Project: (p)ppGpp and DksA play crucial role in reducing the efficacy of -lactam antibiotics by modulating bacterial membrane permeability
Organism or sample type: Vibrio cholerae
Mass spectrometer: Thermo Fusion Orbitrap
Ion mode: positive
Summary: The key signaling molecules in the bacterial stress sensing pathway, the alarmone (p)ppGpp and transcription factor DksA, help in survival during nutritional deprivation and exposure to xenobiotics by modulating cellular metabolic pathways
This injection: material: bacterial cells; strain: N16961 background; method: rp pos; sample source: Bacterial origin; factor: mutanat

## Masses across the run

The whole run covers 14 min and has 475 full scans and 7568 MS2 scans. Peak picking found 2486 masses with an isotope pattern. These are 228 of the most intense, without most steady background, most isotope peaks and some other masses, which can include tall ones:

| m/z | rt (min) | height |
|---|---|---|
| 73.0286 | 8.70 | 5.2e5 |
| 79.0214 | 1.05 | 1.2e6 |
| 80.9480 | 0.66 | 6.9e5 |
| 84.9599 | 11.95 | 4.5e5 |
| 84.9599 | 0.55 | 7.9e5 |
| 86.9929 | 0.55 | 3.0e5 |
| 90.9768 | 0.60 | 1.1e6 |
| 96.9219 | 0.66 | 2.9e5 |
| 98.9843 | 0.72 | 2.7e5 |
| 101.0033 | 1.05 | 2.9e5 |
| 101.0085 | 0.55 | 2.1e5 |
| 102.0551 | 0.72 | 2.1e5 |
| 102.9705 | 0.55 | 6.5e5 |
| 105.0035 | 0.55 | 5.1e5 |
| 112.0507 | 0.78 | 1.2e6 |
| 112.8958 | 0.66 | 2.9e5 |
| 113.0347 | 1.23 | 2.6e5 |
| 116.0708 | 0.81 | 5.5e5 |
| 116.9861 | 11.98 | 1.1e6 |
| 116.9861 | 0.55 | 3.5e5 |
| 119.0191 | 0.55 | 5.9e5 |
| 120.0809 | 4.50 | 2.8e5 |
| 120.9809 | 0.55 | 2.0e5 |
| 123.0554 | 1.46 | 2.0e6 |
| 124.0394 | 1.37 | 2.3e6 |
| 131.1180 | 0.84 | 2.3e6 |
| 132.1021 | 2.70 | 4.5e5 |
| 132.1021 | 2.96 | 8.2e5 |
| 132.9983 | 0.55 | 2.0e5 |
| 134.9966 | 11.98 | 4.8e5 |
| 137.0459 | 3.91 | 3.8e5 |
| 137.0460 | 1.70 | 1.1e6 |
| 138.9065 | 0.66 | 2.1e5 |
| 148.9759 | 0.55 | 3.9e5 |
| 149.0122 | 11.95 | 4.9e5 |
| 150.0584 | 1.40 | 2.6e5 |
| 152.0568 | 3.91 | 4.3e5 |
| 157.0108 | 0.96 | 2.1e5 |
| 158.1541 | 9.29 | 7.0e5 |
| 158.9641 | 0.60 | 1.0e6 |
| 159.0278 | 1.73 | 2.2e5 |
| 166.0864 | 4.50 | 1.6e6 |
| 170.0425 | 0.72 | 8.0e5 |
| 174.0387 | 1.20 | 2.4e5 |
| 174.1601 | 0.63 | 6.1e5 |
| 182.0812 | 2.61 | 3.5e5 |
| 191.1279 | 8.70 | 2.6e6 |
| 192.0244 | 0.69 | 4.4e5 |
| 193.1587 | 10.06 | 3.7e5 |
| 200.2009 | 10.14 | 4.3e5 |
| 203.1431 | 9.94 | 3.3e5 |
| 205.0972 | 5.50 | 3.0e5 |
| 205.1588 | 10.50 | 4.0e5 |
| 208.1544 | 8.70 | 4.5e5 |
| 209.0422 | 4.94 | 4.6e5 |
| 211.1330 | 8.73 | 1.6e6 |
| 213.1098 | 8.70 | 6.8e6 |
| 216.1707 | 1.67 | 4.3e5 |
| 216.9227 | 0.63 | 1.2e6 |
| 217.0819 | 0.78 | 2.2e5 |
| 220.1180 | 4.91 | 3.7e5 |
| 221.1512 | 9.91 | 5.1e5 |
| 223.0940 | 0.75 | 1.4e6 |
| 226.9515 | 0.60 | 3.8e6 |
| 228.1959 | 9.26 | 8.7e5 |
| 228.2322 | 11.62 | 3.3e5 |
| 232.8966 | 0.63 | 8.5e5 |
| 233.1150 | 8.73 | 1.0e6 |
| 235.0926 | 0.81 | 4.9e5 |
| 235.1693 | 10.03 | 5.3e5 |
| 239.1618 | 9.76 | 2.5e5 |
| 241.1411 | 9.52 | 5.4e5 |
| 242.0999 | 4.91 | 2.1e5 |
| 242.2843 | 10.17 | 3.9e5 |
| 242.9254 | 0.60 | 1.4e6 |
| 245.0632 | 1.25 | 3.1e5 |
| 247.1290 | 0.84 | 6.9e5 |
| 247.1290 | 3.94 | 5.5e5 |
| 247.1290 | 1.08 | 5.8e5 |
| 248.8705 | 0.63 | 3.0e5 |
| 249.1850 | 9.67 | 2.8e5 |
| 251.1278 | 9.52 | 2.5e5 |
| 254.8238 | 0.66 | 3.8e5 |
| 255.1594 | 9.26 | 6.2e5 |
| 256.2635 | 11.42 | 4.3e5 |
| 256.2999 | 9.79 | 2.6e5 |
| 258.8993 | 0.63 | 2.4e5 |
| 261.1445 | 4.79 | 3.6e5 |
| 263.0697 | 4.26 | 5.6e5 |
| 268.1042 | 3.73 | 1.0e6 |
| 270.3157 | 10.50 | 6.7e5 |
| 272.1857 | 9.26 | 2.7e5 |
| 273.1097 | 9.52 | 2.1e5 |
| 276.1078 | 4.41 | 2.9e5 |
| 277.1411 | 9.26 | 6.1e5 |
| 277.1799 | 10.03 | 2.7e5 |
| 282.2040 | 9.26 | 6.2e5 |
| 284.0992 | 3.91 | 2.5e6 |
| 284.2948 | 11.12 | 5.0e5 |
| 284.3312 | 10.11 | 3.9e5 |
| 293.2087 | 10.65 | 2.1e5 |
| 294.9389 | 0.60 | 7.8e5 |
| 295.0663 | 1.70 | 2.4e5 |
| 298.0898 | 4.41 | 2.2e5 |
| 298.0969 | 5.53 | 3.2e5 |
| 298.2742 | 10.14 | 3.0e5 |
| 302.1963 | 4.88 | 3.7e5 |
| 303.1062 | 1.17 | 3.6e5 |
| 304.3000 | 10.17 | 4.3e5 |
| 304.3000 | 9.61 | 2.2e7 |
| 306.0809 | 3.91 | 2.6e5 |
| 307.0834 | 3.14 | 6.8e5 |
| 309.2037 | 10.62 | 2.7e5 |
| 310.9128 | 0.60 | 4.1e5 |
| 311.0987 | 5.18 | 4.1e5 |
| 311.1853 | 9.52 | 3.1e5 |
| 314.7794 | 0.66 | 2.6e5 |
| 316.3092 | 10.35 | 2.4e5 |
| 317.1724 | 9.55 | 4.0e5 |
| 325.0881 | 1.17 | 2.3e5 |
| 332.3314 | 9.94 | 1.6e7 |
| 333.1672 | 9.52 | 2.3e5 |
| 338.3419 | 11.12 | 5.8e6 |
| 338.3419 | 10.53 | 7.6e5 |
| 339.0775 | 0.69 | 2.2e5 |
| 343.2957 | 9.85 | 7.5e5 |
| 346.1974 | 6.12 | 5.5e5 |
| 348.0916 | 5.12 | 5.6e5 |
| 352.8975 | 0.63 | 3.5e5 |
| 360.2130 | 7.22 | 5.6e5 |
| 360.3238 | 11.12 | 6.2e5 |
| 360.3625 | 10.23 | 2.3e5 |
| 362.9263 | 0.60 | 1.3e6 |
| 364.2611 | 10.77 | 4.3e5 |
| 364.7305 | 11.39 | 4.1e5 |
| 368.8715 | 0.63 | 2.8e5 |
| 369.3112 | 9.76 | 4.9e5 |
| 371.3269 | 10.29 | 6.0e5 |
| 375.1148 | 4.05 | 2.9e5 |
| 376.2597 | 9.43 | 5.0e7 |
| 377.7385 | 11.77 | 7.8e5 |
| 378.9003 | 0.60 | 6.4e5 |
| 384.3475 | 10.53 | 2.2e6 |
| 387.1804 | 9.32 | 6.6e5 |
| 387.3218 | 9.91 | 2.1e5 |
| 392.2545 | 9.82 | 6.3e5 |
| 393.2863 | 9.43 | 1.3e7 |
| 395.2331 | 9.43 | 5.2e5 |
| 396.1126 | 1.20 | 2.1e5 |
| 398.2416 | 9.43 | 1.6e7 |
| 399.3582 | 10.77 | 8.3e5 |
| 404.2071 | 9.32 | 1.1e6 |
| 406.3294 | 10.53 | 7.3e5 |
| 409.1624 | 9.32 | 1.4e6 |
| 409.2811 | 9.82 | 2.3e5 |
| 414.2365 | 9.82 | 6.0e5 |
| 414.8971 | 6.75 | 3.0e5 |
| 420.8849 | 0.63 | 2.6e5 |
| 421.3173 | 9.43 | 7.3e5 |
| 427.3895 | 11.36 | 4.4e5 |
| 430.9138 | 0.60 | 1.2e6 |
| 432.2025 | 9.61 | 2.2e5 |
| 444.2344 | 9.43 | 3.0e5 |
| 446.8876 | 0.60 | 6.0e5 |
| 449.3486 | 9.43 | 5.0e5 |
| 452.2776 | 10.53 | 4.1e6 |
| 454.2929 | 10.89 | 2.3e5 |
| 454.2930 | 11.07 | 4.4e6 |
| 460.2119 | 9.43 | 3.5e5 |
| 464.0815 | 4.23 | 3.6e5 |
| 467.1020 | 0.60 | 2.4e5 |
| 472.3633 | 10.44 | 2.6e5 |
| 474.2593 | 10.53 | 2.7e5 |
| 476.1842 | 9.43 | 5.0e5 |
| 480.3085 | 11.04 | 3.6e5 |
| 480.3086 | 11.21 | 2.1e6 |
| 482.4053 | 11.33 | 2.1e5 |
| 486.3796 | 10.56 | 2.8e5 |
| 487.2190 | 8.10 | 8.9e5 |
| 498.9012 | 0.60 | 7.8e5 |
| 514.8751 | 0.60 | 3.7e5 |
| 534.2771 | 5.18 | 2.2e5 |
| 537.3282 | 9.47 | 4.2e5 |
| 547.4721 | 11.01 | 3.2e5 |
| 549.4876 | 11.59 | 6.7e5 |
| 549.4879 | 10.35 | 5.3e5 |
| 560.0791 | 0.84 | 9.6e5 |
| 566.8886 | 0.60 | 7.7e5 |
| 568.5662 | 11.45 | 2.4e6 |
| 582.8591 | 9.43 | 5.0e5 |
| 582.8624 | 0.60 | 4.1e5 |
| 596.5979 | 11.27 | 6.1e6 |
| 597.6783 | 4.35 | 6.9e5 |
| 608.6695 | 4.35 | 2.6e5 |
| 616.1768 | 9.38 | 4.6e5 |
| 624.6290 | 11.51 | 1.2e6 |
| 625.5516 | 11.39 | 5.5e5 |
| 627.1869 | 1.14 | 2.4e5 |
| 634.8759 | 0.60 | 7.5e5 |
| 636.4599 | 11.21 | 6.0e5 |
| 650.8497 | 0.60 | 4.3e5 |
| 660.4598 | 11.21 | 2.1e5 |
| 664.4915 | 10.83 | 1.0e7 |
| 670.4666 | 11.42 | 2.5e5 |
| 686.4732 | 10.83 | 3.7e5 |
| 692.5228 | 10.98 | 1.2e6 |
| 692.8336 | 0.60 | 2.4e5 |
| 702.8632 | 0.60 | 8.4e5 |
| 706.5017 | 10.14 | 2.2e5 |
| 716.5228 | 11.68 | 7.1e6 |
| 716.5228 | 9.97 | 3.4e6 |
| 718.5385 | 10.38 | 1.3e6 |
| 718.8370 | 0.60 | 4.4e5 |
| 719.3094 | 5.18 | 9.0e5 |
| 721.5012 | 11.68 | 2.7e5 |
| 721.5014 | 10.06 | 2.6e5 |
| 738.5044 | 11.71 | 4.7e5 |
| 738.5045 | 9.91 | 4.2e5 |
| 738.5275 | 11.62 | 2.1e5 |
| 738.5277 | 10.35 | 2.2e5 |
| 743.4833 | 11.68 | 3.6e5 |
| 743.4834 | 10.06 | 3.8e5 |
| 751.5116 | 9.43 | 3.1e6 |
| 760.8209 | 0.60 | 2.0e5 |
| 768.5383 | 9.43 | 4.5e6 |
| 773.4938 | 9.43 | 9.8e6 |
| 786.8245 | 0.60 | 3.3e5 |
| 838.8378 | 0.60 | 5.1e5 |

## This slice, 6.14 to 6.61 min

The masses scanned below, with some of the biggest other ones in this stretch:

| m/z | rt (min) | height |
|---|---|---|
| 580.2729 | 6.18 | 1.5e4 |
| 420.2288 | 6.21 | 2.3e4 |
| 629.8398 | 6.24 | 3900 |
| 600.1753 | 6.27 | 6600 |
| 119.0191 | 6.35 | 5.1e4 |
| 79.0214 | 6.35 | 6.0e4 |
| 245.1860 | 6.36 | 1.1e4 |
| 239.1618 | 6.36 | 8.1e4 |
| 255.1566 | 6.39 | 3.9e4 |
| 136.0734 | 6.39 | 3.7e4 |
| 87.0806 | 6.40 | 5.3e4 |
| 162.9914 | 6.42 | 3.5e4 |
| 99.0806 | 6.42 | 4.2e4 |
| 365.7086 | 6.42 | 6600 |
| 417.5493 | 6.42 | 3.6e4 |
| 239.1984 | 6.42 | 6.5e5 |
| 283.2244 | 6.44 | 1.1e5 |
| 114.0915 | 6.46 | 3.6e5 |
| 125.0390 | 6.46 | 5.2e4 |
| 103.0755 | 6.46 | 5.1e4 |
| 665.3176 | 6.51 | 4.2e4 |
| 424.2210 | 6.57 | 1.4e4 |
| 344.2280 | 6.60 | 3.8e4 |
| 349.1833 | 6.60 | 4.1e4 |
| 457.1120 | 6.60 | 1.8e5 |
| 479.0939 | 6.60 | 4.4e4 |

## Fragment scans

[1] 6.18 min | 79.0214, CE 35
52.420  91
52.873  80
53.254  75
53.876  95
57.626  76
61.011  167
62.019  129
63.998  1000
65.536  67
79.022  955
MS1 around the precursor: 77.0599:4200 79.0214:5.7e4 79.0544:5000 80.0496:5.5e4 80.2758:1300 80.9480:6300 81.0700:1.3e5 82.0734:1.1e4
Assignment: Best structure, with high confidence: Dimethyl sulfoxide, C[S+](C)[O-] (C2H6OS, [M+H]+). Confidence 0.90.
Fragment ions:
- 79.022 C2H7OS+ precursor
- 61.011 C2H5S+ (H2O lost)
Candidates for C2H6OS [M+H]+, with the chance of each:
- Dimethyl sulfoxide, C[S+](C)[O-] 90%
- something else 10%

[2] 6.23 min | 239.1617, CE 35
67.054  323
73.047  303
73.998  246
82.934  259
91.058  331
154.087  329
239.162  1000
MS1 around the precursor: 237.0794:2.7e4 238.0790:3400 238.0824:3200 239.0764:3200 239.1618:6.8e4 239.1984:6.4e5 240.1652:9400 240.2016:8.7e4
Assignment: Reads as siloxane background ion. A better scan would help confirm this. Confidence 0.93. The spectrum may be mixed.

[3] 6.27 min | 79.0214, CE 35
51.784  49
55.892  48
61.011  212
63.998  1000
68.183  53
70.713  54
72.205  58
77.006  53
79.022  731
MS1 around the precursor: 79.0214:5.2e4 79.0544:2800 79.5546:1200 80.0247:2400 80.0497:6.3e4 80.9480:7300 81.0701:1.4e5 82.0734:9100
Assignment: [M+H]+ of C2H6OS; probably Dimethyl sulfoxide, C[S+](C)[O-] or a near isomer. Confidence 0.84.
Fragment ions:
- 79.022 C2H7OS+ precursor
- 61.011 C2H5S+ (H2O lost)
Candidates for C2H6OS [M+H]+, with the chance of each:
- Dimethyl sulfoxide, C[S+](C)[O-] 47%
- 2-Mercaptoethanol, OCCS 6%
- something else 47%

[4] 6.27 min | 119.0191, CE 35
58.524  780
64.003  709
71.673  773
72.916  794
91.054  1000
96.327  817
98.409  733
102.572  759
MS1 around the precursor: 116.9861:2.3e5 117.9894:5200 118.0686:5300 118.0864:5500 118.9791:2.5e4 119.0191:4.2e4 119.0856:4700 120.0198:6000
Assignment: Reads as magnesium adduct ion (MgC2H7O4+). A better scan would help confirm this. Confidence 0.72.

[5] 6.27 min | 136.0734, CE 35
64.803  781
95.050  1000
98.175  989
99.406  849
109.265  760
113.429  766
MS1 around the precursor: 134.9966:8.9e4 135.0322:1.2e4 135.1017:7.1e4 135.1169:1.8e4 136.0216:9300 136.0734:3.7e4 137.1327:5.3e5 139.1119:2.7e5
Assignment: The ion is C6H11NNaO+. This ion alone may not settle the call.

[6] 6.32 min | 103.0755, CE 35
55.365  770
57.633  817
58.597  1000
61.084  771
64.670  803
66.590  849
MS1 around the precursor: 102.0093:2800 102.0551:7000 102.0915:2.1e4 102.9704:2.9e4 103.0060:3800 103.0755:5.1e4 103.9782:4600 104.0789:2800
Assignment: Best ion formula, uncertain: C5H11O2+. A better scan would help confirm this. Some main peaks are unassigned, so the spectrum may be mixed.

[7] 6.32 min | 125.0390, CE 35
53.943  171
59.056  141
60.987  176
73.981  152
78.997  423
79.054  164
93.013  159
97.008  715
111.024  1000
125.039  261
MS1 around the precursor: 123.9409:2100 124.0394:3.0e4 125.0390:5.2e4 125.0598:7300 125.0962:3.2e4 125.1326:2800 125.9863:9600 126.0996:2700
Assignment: Reads as aluminium adduct ion (AlC2H10O4+). Confidence 0.86.

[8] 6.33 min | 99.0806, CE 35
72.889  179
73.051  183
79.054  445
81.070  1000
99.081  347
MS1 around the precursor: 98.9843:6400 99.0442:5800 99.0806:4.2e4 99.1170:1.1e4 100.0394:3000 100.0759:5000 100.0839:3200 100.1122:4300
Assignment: Ion C6H11O+, likely [M+H]+ of C6H10O; structure open. Confidence 0.78.
Fragment ions:
- 99.081 C6H11O+ precursor
- 81.070 C6H9+ (H2O lost)
Candidates for C6H10O [M+H]+, with the chance of each:
- Cyclohexanone, O=C1CCCCC1 13%
- 4-Hexenal, CC=CCCC=O 11%
- 5-Hexene-2-one, C=CCCC(C)=O 4%
- something else 72%

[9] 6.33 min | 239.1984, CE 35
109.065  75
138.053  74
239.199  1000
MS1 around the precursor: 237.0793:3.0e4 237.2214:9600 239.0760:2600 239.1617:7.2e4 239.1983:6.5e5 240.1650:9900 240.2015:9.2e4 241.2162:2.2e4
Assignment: The ion is C13H28NaO2+. This ion alone may not settle the call.

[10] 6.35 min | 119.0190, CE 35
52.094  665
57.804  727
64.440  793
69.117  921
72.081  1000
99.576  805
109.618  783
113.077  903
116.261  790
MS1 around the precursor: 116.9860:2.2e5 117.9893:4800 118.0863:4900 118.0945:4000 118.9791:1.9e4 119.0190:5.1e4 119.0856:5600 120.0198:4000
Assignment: Reads as magnesium adduct ion (MgC2H7O4+). A better scan would help confirm this. Confidence 0.73.

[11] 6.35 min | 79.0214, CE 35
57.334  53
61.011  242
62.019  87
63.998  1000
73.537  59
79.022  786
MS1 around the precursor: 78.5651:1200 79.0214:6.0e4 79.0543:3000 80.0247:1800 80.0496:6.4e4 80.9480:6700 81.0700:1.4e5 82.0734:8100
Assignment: Best structure, with high confidence: Dimethyl sulfoxide, C[S+](C)[O-] (C2H6OS, [M+H]+). Confidence 0.90.
Fragment ions:
- 79.022 C2H7OS+ precursor
- 61.011 C2H5S+ (H2O lost)
Candidates for C2H6OS [M+H]+, with the chance of each:
- Dimethyl sulfoxide, C[S+](C)[O-] 90%
- something else 10%

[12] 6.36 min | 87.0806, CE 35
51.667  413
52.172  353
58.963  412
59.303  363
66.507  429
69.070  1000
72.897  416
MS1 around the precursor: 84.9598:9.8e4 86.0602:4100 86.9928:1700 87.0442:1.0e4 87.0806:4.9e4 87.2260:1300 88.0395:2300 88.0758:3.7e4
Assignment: Ion C5H11O+, likely [M+H]+ of C5H10O; structure open. Some main peaks are unassigned, so the spectrum may be mixed.

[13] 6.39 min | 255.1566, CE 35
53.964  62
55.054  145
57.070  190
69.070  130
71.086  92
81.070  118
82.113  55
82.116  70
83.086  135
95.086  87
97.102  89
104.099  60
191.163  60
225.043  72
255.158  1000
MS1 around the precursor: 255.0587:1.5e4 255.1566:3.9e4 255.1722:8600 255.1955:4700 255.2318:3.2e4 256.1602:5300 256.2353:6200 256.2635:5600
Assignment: The ion is C12H24NaO4+. This ion alone may not settle the call. Confidence 0.96.
Fragment ions:
- 255.158 C12H24NaO4+ precursor
- 97.102 C7H13+ (C5H11NaO4 lost)
- 95.086 C7H11+
- 83.086 C6H11+ (C6H13NaO4 lost)
- 81.070 C6H9+
- 71.086 C5H11+ (C7H13NaO4 lost)
- 69.070 C5H9+ (C7H15NaO4 lost)
- 57.070 C4H9+ (C8H15NaO4 lost)
- 55.054 C4H7+

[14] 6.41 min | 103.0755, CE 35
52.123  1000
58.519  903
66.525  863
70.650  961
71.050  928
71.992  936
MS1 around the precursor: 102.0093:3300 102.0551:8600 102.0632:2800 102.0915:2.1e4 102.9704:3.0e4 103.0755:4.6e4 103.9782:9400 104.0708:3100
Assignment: Best ion formula, uncertain: C5H11O2+. A better scan would help confirm this. Some main peaks are unassigned, so the spectrum may be mixed.

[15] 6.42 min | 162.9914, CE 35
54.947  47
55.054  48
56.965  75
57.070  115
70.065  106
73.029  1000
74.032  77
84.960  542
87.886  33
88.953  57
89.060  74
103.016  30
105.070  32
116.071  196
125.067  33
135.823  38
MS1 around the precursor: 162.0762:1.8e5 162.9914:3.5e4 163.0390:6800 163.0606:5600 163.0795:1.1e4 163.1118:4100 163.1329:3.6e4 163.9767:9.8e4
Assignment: No annotation. The spectrum may be mixed.

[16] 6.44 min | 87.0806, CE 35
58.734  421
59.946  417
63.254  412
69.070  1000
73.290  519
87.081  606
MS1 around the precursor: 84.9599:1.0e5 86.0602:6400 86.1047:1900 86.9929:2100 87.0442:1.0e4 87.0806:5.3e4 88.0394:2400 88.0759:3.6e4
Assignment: The ion is C5H11O+. A better scan would help confirm this.

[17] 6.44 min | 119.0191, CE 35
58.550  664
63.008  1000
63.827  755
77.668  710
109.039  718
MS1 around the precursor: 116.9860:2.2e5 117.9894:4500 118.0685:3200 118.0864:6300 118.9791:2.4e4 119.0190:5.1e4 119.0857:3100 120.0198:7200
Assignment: Reads as magnesium adduct ion (MgC2H7O4+). A better scan would help confirm this. Confidence 0.73.

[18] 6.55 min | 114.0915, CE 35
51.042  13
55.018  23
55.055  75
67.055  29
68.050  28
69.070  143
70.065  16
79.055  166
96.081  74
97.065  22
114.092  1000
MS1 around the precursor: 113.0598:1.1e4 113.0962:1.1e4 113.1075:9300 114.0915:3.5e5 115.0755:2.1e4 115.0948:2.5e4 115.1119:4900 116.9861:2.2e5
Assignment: The ion is C6H12NO+. Confidence 1.00.
Fragment ions:
- 114.092 C6H12NO+ precursor
- 97.065 C6H9O+ (NH3 lost)
- 96.081 C6H10N+ (H2O lost)
- 79.055 C6H7+ (H2O + NH3 lost)
- 70.065 C4H8N+ (C2H4O lost)
- 69.070 C5H9+ (CH3NO lost)
- 68.050 C4H6N+ (C2H6O lost)
- 67.055 C5H7+ (CH5NO lost)
- 55.055 C4H7+ (C2H5NO lost)
- 55.018 C3H3O+ (C3H9N lost)

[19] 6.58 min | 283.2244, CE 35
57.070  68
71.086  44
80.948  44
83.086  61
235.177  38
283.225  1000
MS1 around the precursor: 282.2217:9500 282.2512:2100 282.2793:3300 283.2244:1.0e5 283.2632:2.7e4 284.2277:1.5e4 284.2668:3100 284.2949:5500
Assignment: Ion C15H32NaO3+, likely [M+Na]+ of C15H32O3; structure open. Confidence 0.90. Likely class: Organooxygen compounds. This ion alone may not settle the call.
Fragment ions:
- 283.225 C15H32NaO3+ precursor
- 83.086 C6H11+
- 71.086 C5H11+
- 57.070 C4H9+

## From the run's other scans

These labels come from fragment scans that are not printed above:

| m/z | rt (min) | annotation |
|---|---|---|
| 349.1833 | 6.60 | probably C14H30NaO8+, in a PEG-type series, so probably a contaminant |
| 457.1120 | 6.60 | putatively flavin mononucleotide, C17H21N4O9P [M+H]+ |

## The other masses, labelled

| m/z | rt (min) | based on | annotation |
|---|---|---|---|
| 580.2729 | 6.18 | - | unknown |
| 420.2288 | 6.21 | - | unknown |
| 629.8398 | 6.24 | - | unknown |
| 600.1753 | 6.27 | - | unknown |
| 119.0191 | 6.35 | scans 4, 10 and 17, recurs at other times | probably a magnesium adduct ion (perhaps background, or a peak's tail) |
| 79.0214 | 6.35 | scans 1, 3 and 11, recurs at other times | Dimethyl sulfoxide, C2H6OS [M+H]+, usually a lab contaminant (perhaps background, or a peak's tail) |
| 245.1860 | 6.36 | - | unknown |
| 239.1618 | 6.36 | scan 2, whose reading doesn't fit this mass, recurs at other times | unknown (perhaps background, or a peak's tail) |
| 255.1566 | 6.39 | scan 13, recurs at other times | probably C12H24NaO4+ (perhaps background, or a peak's tail) |
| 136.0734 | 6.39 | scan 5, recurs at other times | probably C6H11NNaO+ (perhaps background, or a peak's tail) |
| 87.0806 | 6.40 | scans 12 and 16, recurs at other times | probably C5H10O [M+H]+ (the spectrum may be mixed) (perhaps background, or a peak's tail) |
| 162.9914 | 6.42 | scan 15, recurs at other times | unknown (perhaps background, or a peak's tail) |
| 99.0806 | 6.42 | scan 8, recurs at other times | probably C6H10O [M+H]+ (perhaps background, or a peak's tail) |
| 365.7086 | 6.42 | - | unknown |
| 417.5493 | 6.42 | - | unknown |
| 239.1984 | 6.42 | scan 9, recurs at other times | probably C13H28NaO2+ (perhaps background, or a peak's tail) |
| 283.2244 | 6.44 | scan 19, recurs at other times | probably C15H32O3 [M+Na]+ (perhaps background, or a peak's tail) |
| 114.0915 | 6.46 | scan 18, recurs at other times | C6H12NO+ (perhaps background, or a peak's tail) |
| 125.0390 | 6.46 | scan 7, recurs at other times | probably an aluminium adduct ion (perhaps background, or a peak's tail) |
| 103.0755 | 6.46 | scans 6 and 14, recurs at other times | tentatively C5H11O2+ (the spectrum may be mixed) (perhaps background, or a peak's tail) |
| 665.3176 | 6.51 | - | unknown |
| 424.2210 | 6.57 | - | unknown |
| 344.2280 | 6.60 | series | probably an ethoxylated polymer, one of a series 44.026 Da apart in neutral mass |
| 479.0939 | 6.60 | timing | probably [M+Na]+ of the molecule that gives 457.1120 (putatively flavin mononucleotide) |

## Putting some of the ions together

- At 6.60 min, 2 masses probably come from one molecule, putatively flavin mononucleotide (C17H21N4O9P): 457.1120 [M+H]+ and 479.0939 [M+Na]+.